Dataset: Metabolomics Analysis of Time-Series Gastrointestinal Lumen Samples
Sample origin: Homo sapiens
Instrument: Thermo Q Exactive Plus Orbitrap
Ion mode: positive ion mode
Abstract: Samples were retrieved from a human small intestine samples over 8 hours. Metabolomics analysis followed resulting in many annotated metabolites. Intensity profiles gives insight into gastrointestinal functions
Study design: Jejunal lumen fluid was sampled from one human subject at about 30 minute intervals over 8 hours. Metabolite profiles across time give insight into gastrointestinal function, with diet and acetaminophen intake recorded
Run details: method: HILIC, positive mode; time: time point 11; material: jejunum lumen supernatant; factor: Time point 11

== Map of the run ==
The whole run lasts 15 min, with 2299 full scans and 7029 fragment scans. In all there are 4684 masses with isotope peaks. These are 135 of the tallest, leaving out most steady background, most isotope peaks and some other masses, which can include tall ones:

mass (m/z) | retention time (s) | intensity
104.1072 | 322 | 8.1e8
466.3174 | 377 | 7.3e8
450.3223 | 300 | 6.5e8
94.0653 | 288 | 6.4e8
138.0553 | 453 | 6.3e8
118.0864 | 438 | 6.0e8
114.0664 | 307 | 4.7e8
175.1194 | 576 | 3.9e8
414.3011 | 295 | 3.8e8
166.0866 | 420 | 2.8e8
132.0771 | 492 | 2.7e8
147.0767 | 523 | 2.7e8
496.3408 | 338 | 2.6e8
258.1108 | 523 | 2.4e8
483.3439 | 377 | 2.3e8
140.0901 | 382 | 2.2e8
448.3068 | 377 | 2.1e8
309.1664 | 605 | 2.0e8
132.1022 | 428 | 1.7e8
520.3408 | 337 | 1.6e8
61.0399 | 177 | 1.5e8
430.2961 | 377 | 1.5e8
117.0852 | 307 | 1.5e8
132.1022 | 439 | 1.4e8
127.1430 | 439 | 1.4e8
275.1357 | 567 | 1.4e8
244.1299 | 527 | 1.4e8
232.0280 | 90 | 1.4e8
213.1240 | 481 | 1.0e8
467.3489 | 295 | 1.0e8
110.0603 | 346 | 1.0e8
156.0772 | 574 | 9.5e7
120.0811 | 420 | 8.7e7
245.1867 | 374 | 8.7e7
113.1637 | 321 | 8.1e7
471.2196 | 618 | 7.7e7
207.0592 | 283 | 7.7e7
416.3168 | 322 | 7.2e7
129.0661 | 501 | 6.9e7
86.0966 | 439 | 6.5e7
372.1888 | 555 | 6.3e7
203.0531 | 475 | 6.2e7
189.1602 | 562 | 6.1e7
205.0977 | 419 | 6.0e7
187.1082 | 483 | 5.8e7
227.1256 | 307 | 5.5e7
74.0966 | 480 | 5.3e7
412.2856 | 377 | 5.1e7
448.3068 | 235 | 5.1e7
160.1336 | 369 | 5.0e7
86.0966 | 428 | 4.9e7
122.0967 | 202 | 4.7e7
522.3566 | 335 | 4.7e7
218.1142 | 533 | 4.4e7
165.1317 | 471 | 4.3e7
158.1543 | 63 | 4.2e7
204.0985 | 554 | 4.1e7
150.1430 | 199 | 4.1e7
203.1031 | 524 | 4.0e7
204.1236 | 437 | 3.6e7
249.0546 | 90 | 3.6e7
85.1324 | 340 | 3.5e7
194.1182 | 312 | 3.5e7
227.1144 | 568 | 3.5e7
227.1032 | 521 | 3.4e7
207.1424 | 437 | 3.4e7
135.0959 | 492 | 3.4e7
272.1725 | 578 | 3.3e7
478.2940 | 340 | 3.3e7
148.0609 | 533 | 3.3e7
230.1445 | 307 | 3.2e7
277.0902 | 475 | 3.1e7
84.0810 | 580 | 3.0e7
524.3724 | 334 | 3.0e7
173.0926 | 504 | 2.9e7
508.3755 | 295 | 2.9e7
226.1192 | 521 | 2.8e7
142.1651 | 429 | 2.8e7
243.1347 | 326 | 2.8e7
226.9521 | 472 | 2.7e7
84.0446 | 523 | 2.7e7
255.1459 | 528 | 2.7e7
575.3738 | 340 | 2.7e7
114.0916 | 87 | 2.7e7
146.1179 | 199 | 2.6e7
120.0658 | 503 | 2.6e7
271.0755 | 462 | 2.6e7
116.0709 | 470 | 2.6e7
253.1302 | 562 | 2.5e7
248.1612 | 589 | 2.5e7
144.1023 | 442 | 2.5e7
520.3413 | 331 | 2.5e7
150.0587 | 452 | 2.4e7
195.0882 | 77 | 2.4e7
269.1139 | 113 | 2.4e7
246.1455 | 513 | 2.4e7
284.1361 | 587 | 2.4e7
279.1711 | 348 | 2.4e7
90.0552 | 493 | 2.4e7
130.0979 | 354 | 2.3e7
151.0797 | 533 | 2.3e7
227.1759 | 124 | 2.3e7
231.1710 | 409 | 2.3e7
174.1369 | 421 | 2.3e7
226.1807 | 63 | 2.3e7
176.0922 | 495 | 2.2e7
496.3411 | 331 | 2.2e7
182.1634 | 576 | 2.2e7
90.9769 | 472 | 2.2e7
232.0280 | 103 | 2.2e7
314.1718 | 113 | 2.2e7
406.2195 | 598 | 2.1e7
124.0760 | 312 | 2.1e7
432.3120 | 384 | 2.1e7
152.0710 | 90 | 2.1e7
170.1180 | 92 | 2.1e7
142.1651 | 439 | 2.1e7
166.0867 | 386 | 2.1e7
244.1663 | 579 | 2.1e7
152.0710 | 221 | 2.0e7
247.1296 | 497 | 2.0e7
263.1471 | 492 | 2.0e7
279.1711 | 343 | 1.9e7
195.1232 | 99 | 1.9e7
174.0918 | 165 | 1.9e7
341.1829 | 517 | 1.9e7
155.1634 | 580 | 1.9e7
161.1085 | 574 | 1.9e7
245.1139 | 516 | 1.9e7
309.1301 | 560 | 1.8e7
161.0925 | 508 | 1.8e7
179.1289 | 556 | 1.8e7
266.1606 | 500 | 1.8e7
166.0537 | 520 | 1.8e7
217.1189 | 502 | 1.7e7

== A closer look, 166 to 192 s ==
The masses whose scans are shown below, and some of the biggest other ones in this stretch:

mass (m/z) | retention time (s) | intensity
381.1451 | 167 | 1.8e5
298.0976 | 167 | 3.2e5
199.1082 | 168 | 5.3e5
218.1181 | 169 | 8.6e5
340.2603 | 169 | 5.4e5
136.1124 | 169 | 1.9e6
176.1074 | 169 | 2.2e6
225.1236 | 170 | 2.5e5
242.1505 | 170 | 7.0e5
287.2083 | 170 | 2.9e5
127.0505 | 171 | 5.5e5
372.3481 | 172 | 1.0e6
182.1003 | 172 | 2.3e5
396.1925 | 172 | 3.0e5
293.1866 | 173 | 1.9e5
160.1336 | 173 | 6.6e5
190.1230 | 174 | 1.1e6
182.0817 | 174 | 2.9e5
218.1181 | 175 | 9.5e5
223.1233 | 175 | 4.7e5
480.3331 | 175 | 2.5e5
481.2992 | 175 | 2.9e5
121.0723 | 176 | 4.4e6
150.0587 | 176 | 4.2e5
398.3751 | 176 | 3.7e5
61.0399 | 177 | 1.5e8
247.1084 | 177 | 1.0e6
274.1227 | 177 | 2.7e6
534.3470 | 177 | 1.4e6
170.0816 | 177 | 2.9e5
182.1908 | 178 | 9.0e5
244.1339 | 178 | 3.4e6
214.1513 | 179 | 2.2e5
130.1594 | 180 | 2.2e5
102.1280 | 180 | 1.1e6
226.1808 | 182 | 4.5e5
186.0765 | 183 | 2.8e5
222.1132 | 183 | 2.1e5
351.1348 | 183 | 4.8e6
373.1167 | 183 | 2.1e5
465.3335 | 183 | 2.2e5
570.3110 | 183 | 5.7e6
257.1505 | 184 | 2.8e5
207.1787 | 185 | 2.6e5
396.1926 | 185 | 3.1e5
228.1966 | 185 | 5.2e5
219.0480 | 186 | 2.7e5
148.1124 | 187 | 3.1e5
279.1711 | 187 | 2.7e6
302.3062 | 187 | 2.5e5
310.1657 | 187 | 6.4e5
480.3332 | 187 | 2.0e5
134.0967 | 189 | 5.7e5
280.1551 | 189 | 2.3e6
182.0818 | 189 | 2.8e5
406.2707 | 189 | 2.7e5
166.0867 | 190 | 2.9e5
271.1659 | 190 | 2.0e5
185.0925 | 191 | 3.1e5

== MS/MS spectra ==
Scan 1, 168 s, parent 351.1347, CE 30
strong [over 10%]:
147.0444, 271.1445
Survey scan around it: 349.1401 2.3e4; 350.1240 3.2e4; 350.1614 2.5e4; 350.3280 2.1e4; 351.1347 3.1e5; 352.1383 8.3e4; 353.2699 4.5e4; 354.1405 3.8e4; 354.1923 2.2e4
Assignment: Likely formula C20H18N2O4 ([M+H]+, ion C20H19N2O4+). Estimated probability 1.00.
Chance of each structure for C20H18N2O4 [M+H]+: O=C(C=Cc1ccc(O)cc1)NC(Cc1c[nH]c2ccccc12)C(=O)O: 38% | other: 62%
Peak assignments: 147.0444 C9H7O2+

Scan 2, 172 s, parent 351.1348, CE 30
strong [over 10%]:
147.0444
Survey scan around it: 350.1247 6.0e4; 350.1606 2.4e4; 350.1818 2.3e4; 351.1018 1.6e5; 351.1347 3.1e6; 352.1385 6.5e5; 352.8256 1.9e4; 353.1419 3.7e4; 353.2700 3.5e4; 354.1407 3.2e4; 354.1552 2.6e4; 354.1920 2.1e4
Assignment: Likely formula C20H18N2O4 ([M+H]+, ion C20H19N2O4+). Estimated probability 1.00.
Chance of each structure for C20H18N2O4 [M+H]+: O=C(C=Cc1ccc(O)cc1)NC(Cc1c[nH]c2ccccc12)C(=O)O: 38% | other: 62%
Peak assignments: 147.0444 C9H7O2+

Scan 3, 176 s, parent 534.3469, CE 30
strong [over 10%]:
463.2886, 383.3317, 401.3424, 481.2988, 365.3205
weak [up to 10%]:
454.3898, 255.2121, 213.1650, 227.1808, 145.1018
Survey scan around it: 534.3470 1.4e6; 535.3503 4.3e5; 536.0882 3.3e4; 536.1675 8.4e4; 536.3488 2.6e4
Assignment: Likely formula C27H48O7S ([M+NH4]+, ion C27H52NO7S+). Estimated probability 0.98. Likely class: Steroids and steroid derivatives.
Chance of each structure for C27H48O7S [M+NH4]+: CC(CCCC(C)C1CCC2C3C(O)CC4CC(O)CCC4(C)C3CC(O)C12C)COS(=O)(=O)O (in silico): 13% | other: 87%
Peak assignments: 145.1018 C11H13+ | 213.1650 C16H21+ | 227.1808 C17H23+ | 255.2121 C19H27+ | 454.3898 C27H52NO4+ (loss of SO3) | 463.2886 C27H43O4S+ | 481.2988 C27H45O5S+ (loss of 2 H2O + NH3)

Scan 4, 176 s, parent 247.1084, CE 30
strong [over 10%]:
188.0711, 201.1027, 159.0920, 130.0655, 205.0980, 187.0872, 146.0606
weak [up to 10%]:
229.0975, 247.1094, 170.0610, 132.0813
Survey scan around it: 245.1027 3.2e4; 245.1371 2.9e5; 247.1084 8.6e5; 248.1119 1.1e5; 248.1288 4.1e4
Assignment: [M+H]+, C13H14N2O3, CC(O)=NC(Cc1c[nH]c2ccccc12)C(=O)O, N-Acetyltryptophan [level 2].
Peak assignments: 130.0655 C9H8N+ indolylmethyl (quinolinium) | 132.0813 C9H10N+ (*Cc1c[nH]c2ccccc12) | 146.0606 C9H8NO+ | 159.0920 C10H11N2+ tryptophan immonium | 170.0610 C11H8NO+ (loss of C2H7NO2) | 187.0872 C11H11N2O+ (loss of C2H4O2) | 188.0711 C11H10NO2+ (*C(Cc1c[nH]c2ccccc12)C(=O)O) | 201.1027 C12H13N2O+ (loss of CH2O2) | 205.0980 C11H13N2O2+ (loss of C2H2O) | 229.0975 C13H13N2O2+ (loss of H2O) | 247.1094 C13H15N2O3+ (precursor)

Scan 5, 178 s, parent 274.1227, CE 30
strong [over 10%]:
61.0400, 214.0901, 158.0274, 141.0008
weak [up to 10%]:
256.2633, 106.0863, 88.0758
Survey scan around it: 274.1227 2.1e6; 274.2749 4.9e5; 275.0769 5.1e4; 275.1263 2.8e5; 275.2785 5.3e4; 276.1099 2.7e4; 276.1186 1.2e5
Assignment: Formula only (level 4): C11H19N3O3S, [M+H]+.
Peak assignments: 88.0758 C4H10NO+ | 106.0863 C4H12NO2+ | 141.0008 C6H5O2S+ | 158.0274 C6H8NO2S+ | 214.0901 C10H16NO2S+ (loss of CH4N2O)

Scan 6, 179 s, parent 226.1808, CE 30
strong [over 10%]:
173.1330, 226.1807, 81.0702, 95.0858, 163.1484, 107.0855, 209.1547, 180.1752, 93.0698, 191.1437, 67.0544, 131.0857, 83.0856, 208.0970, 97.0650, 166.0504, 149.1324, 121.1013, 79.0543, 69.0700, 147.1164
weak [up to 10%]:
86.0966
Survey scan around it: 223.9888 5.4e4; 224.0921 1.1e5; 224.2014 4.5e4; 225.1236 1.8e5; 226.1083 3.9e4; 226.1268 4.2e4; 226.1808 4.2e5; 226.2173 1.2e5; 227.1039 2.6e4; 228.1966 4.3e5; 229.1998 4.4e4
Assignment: The ion is C13H24NO2+. Estimated probability 0.99.
Peak assignments: 67.0544 C5H7+ | 69.0700 C5H9+ | 79.0543 C6H7+ | 81.0702 C6H9+ | 83.0856 C6H11+ | 86.0966 C5H12N+ | 93.0698 C7H9+ | 95.0858 C7H11+ | 97.0650 C6H9O+ | 107.0855 C8H11+ | 121.1013 C9H13+ | 131.0857 C10H11+ | 147.1164 C11H15+ | 149.1324 C11H17+ (loss of C2H7NO2) | 163.1484 C12H19+ (loss of CH5NO2) | 173.1330 C13H17+ (loss of 2 H2O + NH3) | 180.1752 C12H22N+ (loss of CH2O2) | 191.1437 C13H19O+ (loss of H2O + NH3) | 209.1547 C13H21O2+ (loss of NH3) | 226.1807 C13H24NO2+ (precursor)

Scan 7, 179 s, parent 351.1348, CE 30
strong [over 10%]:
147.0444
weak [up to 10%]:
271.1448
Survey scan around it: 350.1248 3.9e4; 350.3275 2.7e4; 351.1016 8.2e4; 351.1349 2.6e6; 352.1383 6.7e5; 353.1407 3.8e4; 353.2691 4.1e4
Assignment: Likely formula C20H18N2O4 ([M+H]+, ion C20H19N2O4+). Estimated probability 1.00.
Chance of each structure for C20H18N2O4 [M+H]+: O=C(C=Cc1ccc(O)cc1)NC(Cc1c[nH]c2ccccc12)C(=O)O: 38% | other: 62%
Peak assignments: 147.0444 C9H7O2+

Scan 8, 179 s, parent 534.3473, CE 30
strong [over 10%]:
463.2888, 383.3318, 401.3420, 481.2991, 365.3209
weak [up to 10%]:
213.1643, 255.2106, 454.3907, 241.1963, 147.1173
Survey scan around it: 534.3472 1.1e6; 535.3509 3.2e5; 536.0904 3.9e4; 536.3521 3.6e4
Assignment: Likely formula C27H48O7S ([M+NH4]+, ion C27H52NO7S+). Estimated probability 0.98.
Chance of each structure for C27H48O7S [M+NH4]+: CC(CCCC(C)C1CCC2C3C(O)CC4CC(O)CCC4(C)C3CC(O)C12C)COS(=O)(=O)O (in silico): 13% | other: 87%
Peak assignments: 147.1173 C11H15+ | 213.1643 C16H21+ | 241.1963 C18H25+ | 255.2106 C19H27+ | 454.3907 C27H52NO4+ (loss of SO3) | 463.2888 C27H43O4S+ | 481.2991 C27H45O5S+ (loss of 2 H2O + NH3)

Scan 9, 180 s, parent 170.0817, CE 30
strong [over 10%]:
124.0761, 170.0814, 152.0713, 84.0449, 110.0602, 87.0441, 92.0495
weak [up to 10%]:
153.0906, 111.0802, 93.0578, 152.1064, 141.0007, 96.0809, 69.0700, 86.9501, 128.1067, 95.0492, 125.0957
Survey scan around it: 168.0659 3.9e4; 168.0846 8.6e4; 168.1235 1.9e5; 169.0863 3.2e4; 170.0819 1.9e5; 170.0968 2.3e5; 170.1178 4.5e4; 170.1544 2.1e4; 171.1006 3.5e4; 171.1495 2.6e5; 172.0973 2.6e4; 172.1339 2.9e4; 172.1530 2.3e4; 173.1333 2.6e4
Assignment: Likely formula C8H11NO3 ([M+H]+, ion C8H12NO3+). Estimated probability 0.73. The spectrum may be mixed.
Peak assignments: 69.0700 C5H9+ | 84.0449 C4H6NO+ (loss of C4H6O2) | 87.0441 C4H7O2+ (loss of C4H5NO) | 92.0495 C6H6N+ (loss of C2H6O3) | 95.0492 C6H7O+ (loss of C2H5NO2) | 96.0809 C6H10N+ (loss of C2H2O3) | 110.0602 C6H8NO+ (loss of C2H4O2) | 111.0802 C7H11O+ (loss of CHNO2) | 124.0761 C7H10NO+ (loss of CH2O2) | 152.0713 C8H10NO2+ (loss of H2O) | 170.0814 C8H12NO3+ (precursor)

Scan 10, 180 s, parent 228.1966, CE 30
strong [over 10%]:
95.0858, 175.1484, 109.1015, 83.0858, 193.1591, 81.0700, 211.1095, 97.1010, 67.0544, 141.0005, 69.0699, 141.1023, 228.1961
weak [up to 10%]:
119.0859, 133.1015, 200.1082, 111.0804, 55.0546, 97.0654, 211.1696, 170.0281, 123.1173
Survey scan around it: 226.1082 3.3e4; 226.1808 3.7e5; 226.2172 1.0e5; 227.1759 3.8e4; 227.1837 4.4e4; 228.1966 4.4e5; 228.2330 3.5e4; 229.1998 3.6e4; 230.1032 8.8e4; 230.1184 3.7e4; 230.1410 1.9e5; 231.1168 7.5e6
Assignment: The ion is C13H26NO2+. Estimated probability 1.00.
Peak assignments: 55.0546 C4H7+ | 67.0544 C5H7+ | 69.0699 C5H9+ | 81.0700 C6H9+ | 83.0858 C6H11+ | 95.0858 C7H11+ | 97.0654 C6H9O+ | 97.1010 C7H13+ | 109.1015 C8H13+ | 111.0804 C7H11O+ | 119.0859 C9H11+ | 123.1173 C9H15+ | 133.1015 C10H13+ | 175.1484 C13H19+ (loss of 2 H2O + NH3) | 193.1591 C13H21O+ (loss of H2O + NH3) | 211.1696 C13H23O2+ (loss of NH3) | 228.1961 C13H26NO2+ (precursor)

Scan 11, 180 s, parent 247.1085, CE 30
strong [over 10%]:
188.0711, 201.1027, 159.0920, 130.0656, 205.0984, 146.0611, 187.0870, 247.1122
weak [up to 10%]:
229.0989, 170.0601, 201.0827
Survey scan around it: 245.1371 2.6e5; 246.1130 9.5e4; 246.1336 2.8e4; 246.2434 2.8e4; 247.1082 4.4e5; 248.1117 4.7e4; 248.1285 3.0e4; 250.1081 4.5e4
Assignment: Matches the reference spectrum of N-Acetyltryptophan. Formula C13H14N2O3, ion [M+H]+, structure CC(O)=NC(Cc1c[nH]c2ccccc12)C(=O)O. Stereochemistry is not determined. (Carboxylic acids and derivatives).
Peak assignments: 130.0656 C9H8N+ indolylmethyl (quinolinium) | 146.0611 C9H8NO+ | 159.0920 C10H11N2+ tryptophan immonium | 170.0601 C11H8NO+ (loss of C2H7NO2) | 187.0870 C11H11N2O+ (loss of C2H4O2) | 188.0711 C11H10NO2+ (*C(Cc1c[nH]c2ccccc12)C(=O)O) | 201.1027 C12H13N2O+ (loss of CH2O2) | 205.0984 C11H13N2O2+ (loss of C2H2O)

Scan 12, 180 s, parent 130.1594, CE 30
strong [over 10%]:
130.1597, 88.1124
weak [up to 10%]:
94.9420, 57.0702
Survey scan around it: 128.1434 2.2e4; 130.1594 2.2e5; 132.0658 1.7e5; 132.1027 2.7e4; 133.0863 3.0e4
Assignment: The ion is C8H20N+. Estimated probability 1.00. Likely class: Organonitrogen compounds.
Peak assignments: 57.0702 C4H9+ (loss of C4H11N) | 88.1124 C5H14N+ (loss of C3H6) | 130.1597 C8H20N+ (precursor)

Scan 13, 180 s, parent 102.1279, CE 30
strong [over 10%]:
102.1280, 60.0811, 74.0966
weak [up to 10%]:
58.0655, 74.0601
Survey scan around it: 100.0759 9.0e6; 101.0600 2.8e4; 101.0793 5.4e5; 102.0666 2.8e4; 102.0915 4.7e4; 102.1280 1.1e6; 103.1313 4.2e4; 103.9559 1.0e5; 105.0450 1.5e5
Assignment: The ion is C6H16N+. Estimated probability 1.00. Likely class: Organonitrogen compounds.
Peak assignments: 58.0655 C3H8N+ (loss of C3H8) | 60.0811 C3H10N+ (loss of C3H6) | 74.0966 C4H12N+ (loss of C2H4) | 102.1280 C6H16N+ (precursor)

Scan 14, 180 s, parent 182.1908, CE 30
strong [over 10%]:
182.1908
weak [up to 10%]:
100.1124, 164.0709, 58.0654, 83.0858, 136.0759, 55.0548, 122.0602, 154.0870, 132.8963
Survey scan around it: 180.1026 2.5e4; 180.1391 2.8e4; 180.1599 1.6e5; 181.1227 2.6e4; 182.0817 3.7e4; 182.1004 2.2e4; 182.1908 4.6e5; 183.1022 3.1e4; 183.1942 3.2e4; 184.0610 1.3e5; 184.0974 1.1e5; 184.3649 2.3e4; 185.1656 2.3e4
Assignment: The ion is C12H24N+. Estimated probability 0.99.
Peak assignments: 55.0548 C4H7+ | 58.0654 C3H8N+ | 83.0858 C6H11+ (loss of C6H13N) | 100.1124 C6H14N+ (loss of C6H10) | 182.1908 C12H24N+ (precursor)

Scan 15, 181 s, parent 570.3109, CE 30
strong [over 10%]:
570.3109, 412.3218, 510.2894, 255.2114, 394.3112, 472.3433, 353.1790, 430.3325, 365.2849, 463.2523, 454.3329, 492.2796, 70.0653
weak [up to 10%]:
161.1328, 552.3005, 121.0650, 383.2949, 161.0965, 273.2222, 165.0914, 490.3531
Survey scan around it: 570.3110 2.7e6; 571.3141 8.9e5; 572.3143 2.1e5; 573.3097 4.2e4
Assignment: Likely formula C29H47NO8S ([M+H]+, ion C29H48NO8S+). Estimated probability 0.96. Likely class: Steroids and steroid derivatives.
Peak assignments: 70.0653 C4H8N+ | 121.0650 C8H9O+ | 161.0965 C11H13O+ | 161.1328 C12H17+ | 165.0914 C10H13O2+ | 255.2114 C19H27+ | 273.2222 C19H29O+ | 353.1790 C19H29O4S+ | 365.2849 C26H37O+ | 383.2949 C26H39O2+ | 394.3112 C27H40NO+ | 412.3218 C27H42NO2+ | 430.3325 C27H44NO3+ | 463.2523 C26H39O5S+ | 472.3433 C29H46NO4+ (loss of H2O4S) | 490.3531 C29H48NO5+ (loss of SO3) | 492.2796 C27H42NO5S+ (loss of C2H6O3) | 510.2894 C27H44NO6S+ (loss of C2H4O2) | 552.3005 C29H46NO7S+ (loss of H2O) | 570.3109 C29H48NO8S+ (precursor)

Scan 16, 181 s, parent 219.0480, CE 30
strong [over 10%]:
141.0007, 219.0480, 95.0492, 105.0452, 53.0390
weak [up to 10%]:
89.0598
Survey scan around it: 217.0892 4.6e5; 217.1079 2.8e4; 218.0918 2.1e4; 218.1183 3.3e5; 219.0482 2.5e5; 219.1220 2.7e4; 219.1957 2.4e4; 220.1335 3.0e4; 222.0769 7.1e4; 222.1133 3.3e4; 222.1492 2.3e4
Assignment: Likely formula C12H10O2S ([M+H]+, ion C12H11O2S+). Estimated probability 1.00. Likely class: Benzene and substituted derivatives.
Chance of each structure for C12H10O2S [M+H]+: Diphenylsulfone, O=S(=O)(c1ccccc1)c1ccccc1: 45% | other: 55%
Peak assignments: 53.0390 C4H5+ | 95.0492 C6H7O+ | 141.0007 C6H5O2S+ (loss of C6H6) | 219.0480 C12H11O2S+ (precursor)

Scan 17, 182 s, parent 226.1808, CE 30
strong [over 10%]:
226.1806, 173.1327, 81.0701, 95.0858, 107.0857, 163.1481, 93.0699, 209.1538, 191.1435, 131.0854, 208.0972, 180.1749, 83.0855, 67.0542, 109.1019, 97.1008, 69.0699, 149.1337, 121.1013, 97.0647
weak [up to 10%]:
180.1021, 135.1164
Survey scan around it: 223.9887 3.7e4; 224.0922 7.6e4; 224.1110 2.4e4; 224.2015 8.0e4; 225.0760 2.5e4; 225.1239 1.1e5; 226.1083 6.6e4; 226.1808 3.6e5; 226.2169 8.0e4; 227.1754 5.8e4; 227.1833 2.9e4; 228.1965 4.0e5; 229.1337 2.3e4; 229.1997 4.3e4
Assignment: The ion is C13H24NO2+. Estimated probability 0.99.
Peak assignments: 67.0542 C5H7+ | 69.0699 C5H9+ | 81.0701 C6H9+ | 83.0855 C6H11+ | 93.0699 C7H9+ | 95.0858 C7H11+ | 97.0647 C6H9O+ | 97.1008 C7H13+ | 107.0857 C8H11+ | 109.1019 C8H13+ | 121.1013 C9H13+ | 131.0854 C10H11+ | 135.1164 C10H15+ (loss of C3H9NO2) | 149.1337 C11H17+ (loss of C2H7NO2) | 163.1481 C12H19+ (loss of CH5NO2) | 173.1327 C13H17+ (loss of 2 H2O + NH3) | 180.1749 C12H22N+ (loss of CH2O2) | 191.1435 C13H19O+ (loss of H2O + NH3) | 209.1538 C13H21O2+ (loss of NH3) | 226.1806 C13H24NO2+ (precursor)

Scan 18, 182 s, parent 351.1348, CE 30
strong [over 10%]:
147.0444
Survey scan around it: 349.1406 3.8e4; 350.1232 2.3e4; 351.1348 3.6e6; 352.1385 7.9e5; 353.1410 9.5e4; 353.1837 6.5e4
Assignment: Likely formula C20H18N2O4 ([M+H]+, ion C20H19N2O4+). Estimated probability 1.00.
Chance of each structure for C20H18N2O4 [M+H]+: O=C(C=Cc1ccc(O)cc1)NC(Cc1c[nH]c2ccccc12)C(=O)O: 38% | other: 62%
Peak assignments: 147.0444 C9H7O2+

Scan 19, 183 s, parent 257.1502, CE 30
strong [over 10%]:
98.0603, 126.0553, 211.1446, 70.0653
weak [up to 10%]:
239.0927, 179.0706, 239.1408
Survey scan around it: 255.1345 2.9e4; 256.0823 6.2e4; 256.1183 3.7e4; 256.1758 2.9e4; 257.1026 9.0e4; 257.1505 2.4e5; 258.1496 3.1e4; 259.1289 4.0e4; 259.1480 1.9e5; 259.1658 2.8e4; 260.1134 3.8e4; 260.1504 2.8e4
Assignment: Likely formula C12H20N2O4 ([M+H]+, ion C12H21N2O4+). Estimated probability 0.91. Likely class: Carboxylic acids and derivatives.
Chance of each structure for C12H20N2O4 [M+H]+: CCC(C)C(NC(=O)CN1CCCC1=O)C(=O)O: 16% | CCC(C)C(NC(=O)C1CCCN1C=O)C(=O)O (in silico): 12% | other: 72%
Peak assignments: 70.0653 C4H8N+ | 98.0603 C5H8NO+ | 126.0553 C6H8NO2+ | 179.0706 C10H11O3+ | 211.1446 C11H19N2O2+ (loss of CH2O2)

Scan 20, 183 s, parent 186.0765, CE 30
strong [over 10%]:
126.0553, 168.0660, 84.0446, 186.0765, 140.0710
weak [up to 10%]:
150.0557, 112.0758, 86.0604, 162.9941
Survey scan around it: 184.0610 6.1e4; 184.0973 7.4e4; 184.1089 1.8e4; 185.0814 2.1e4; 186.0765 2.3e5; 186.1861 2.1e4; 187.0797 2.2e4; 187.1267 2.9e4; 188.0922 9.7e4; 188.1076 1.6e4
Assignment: The ion is C8H12NO4+. Estimated probability 0.99.
Peak assignments: 84.0446 C4H6NO+ | 86.0604 C4H8NO+ | 112.0758 C6H10NO+ (loss of C2H2O3) | 126.0553 C6H8NO2+ (loss of C2H4O2) | 140.0710 C7H10NO2+ (loss of CH2O2) | 150.0557 C8H8NO2+ (loss of 2 H2O) | 168.0660 C8H10NO3+ (loss of H2O) | 186.0765 C8H12NO4+ (precursor)

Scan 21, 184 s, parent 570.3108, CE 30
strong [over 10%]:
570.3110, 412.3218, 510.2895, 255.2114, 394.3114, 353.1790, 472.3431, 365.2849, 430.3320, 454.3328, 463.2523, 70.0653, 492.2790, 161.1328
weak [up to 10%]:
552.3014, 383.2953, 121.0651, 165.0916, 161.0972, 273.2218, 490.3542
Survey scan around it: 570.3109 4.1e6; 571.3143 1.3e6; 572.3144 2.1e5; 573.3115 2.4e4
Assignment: Likely formula C29H47NO8S ([M+H]+, ion C29H48NO8S+). Estimated probability 0.96. Likely class: Steroids and steroid derivatives.
Peak assignments: 70.0653 C4H8N+ | 121.0651 C8H9O+ | 161.0972 C11H13O+ | 161.1328 C12H17+ | 165.0916 C10H13O2+ | 255.2114 C19H27+ | 273.2218 C19H29O+ | 353.1790 C19H29O4S+ | 365.2849 C26H37O+ | 383.2953 C26H39O2+ | 394.3114 C27H40NO+ | 412.3218 C27H42NO2+ | 430.3320 C27H44NO3+ | 463.2523 C26H39O5S+ | 472.3431 C29H46NO4+ (loss of H2O4S) | 490.3542 C29H48NO5+ (loss of SO3) | 492.2790 C27H42NO5S+ (loss of C2H6O3) | 510.2895 C27H44NO6S+ (loss of C2H4O2) | 552.3014 C29H46NO7S+ (loss of H2O) | 570.3110 C29H48NO8S+ (precursor)

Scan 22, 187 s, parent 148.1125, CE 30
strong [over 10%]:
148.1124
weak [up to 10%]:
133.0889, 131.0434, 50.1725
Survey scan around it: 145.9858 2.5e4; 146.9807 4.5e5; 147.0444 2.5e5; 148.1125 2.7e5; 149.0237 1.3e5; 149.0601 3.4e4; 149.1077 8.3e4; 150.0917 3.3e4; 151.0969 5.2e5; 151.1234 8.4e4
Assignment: Likely formula C10H13N ([M+H]+, ion C10H14N+). A better scan would help confirm this. Estimated probability 0.82.

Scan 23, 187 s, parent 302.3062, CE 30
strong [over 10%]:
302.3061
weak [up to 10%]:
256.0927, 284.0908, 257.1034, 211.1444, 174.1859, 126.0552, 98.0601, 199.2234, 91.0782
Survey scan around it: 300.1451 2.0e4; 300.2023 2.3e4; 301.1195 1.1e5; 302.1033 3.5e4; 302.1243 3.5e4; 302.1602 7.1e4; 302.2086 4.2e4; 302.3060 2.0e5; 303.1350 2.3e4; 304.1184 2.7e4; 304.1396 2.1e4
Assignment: Best ion formula, uncertain: C18H40NO2+.

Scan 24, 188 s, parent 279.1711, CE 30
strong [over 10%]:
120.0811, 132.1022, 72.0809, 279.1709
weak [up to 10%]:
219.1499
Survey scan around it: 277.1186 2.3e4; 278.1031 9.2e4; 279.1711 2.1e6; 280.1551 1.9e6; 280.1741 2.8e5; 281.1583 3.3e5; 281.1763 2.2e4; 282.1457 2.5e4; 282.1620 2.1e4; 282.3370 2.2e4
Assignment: Likely formula C15H22N2O3 ([M+H]+, ion C15H23N2O3+). Estimated probability 0.99. Likely class: Carboxylic acids and derivatives.
Chance of each structure for C15H22N2O3 [M+H]+: COC(=O)C(NC(=O)C(N)Cc1ccccc1)C(C)C (in silico): 14% | other: 86%
Peak assignments: 72.0809 C4H10N+ | 120.0811 C8H10N+ | 132.1022 C6H14NO2+ | 219.1499 C13H19N2O+ (loss of C2H4O2) | 279.1709 C15H23N2O3+ (precursor)

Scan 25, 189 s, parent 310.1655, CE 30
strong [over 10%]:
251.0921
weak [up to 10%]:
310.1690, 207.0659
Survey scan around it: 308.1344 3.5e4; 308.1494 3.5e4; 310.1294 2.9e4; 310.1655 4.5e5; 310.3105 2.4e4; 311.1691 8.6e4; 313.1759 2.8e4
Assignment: C16H24NO5, seen as [M]+; assigned to Sinapine, COc1cc(C=CC(=O)OCC[N+](C)(C)C)cc(OC)c1O. Estimated probability 0.94. Likely class: Cinnamic acids and derivatives.
Chance of each structure for C16H24NO5 [M]+: Sinapine, COc1cc(C=CC(=O)OCC[N+](C)(C)C)cc(OC)c1O: 94% | other: 6%
Peak assignments: 207.0659 C11H11O4+ (*C(=O)C=Cc1cc(OC)c(O)c(OC)c1) | 251.0921 C13H15O5+ (*CCOC(=O)C=Cc1cc(OC)c(O)c(OC)c1) | 310.1690 C16H24NO5+ (precursor)

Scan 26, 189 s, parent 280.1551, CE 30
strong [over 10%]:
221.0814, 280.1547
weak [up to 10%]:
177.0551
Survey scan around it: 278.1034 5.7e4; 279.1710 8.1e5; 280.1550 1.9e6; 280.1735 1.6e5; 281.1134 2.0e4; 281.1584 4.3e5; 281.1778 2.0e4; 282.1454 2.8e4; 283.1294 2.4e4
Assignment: Likely formula C15H22NO4 ([M]+, ion C15H22NO4+). Estimated probability 0.98. Likely class: Cinnamic acids and derivatives.
Chance of each structure for C15H22NO4 [M]+: Feruloylcholine, COc1cc(C=CC(=O)OCC[N+](C)(C)C)ccc1O: 46% | other: 54%
Peak assignments: 177.0551 C10H9O3+ | 221.0814 C12H13O4+ (loss of C3H9N) | 280.1547 C15H22NO4+ (precursor)

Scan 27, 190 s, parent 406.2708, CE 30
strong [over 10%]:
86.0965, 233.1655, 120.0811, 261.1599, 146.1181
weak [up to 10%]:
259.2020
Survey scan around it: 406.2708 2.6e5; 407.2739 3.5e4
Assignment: Likely formula C22H35N3O4 ([M+H]+, ion C22H36N3O4+). Estimated probability 0.99. Likely class: Polypeptides.
Peak assignments: 86.0965 C5H12N+ | 120.0811 C8H10N+ | 146.1181 C7H16NO2+ | 233.1655 C14H21N2O+ | 259.2020 C13H27N2O3+ | 261.1599 C15H21N2O2+

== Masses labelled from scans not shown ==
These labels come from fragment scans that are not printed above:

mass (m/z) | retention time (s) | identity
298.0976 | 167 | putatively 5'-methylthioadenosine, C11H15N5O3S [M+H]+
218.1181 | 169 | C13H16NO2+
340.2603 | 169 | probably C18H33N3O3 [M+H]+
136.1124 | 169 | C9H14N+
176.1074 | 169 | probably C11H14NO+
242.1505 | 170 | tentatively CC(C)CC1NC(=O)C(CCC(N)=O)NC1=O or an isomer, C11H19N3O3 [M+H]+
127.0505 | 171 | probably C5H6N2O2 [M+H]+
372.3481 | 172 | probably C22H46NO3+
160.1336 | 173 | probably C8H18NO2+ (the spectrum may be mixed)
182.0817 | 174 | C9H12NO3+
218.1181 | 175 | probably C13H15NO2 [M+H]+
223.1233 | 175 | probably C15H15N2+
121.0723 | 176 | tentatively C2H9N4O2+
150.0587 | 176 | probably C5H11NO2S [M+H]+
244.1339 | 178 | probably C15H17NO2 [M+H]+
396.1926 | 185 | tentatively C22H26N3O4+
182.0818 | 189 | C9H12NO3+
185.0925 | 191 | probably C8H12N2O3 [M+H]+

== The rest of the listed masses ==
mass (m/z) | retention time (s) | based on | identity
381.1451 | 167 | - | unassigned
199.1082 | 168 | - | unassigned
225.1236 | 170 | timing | probably [M+H-NH3]+ of the molecule that gives 242.1505 (tentatively CC(C)CC1NC(=O)C(CCC(N)=O)NC1=O or an isomer)
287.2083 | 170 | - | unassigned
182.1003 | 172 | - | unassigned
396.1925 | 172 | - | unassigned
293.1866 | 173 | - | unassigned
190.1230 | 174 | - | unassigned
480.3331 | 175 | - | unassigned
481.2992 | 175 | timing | probably [M+H-2H2O]+ of the molecule that gives 534.3470 (C27H48O7S)
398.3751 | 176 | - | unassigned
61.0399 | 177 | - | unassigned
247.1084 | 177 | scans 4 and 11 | putatively N-Acetyltryptophan, C13H14N2O3 [M+H]+
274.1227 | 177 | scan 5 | probably C11H19N3O3S [M+H]+
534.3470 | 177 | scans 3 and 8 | probably C27H48O7S [M+NH4]+
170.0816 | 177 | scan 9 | probably C8H11NO3 [M+H]+ (the spectrum may be mixed)
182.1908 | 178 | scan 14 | C12H24N+
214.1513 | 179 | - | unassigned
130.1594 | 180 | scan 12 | C8H20N+
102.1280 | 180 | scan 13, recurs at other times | C6H16N+ (perhaps background, or a peak's tail)
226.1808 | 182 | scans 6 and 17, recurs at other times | C13H24NO2+ (perhaps background, or a peak's tail)
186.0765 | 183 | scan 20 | C8H12NO4+
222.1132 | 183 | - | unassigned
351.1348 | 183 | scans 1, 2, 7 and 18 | probably C20H18N2O4 [M+H]+
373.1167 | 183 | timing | probably [M+Na]+ of the molecule that gives 351.1348 (C20H18N2O4)
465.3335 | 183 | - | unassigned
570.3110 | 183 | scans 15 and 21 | probably C29H47NO8S [M+H]+
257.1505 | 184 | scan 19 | probably C12H20N2O4 [M+H]+
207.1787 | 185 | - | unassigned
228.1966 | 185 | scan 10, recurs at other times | C13H26NO2+ (perhaps background, or a peak's tail)
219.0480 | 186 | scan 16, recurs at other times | probably C12H10O2S [M+H]+ (perhaps background, or a peak's tail)
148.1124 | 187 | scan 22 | probably C10H13N [M+H]+
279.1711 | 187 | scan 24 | probably C15H22N2O3 [M+H]+
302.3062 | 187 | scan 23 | tentatively C18H40NO2+
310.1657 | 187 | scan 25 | Sinapine, C16H24NO5 [M]+
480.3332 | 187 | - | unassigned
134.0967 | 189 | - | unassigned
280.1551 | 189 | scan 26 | probably C15H22NO4 [M]+
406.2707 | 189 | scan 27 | probably C22H35N3O4 [M+H]+
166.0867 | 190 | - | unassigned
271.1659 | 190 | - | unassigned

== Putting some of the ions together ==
- At 170 s, 2 masses probably come from one molecule, tentatively CC(C)CC1NC(=O)C(CCC(N)=O)NC1=O or an isomer (C11H19N3O3): 242.1505 [M+H]+ and 225.1236 [M+H-NH3]+.
- At 177 s, 2 masses probably come from one molecule, C27H48O7S: 534.3470 [M+NH4]+ and 481.2992 [M+H-2H2O]+.
- At 183 s, 2 masses probably come from one molecule, C20H18N2O4: 351.1348 [M+H]+ and 373.1167 [M+Na]+.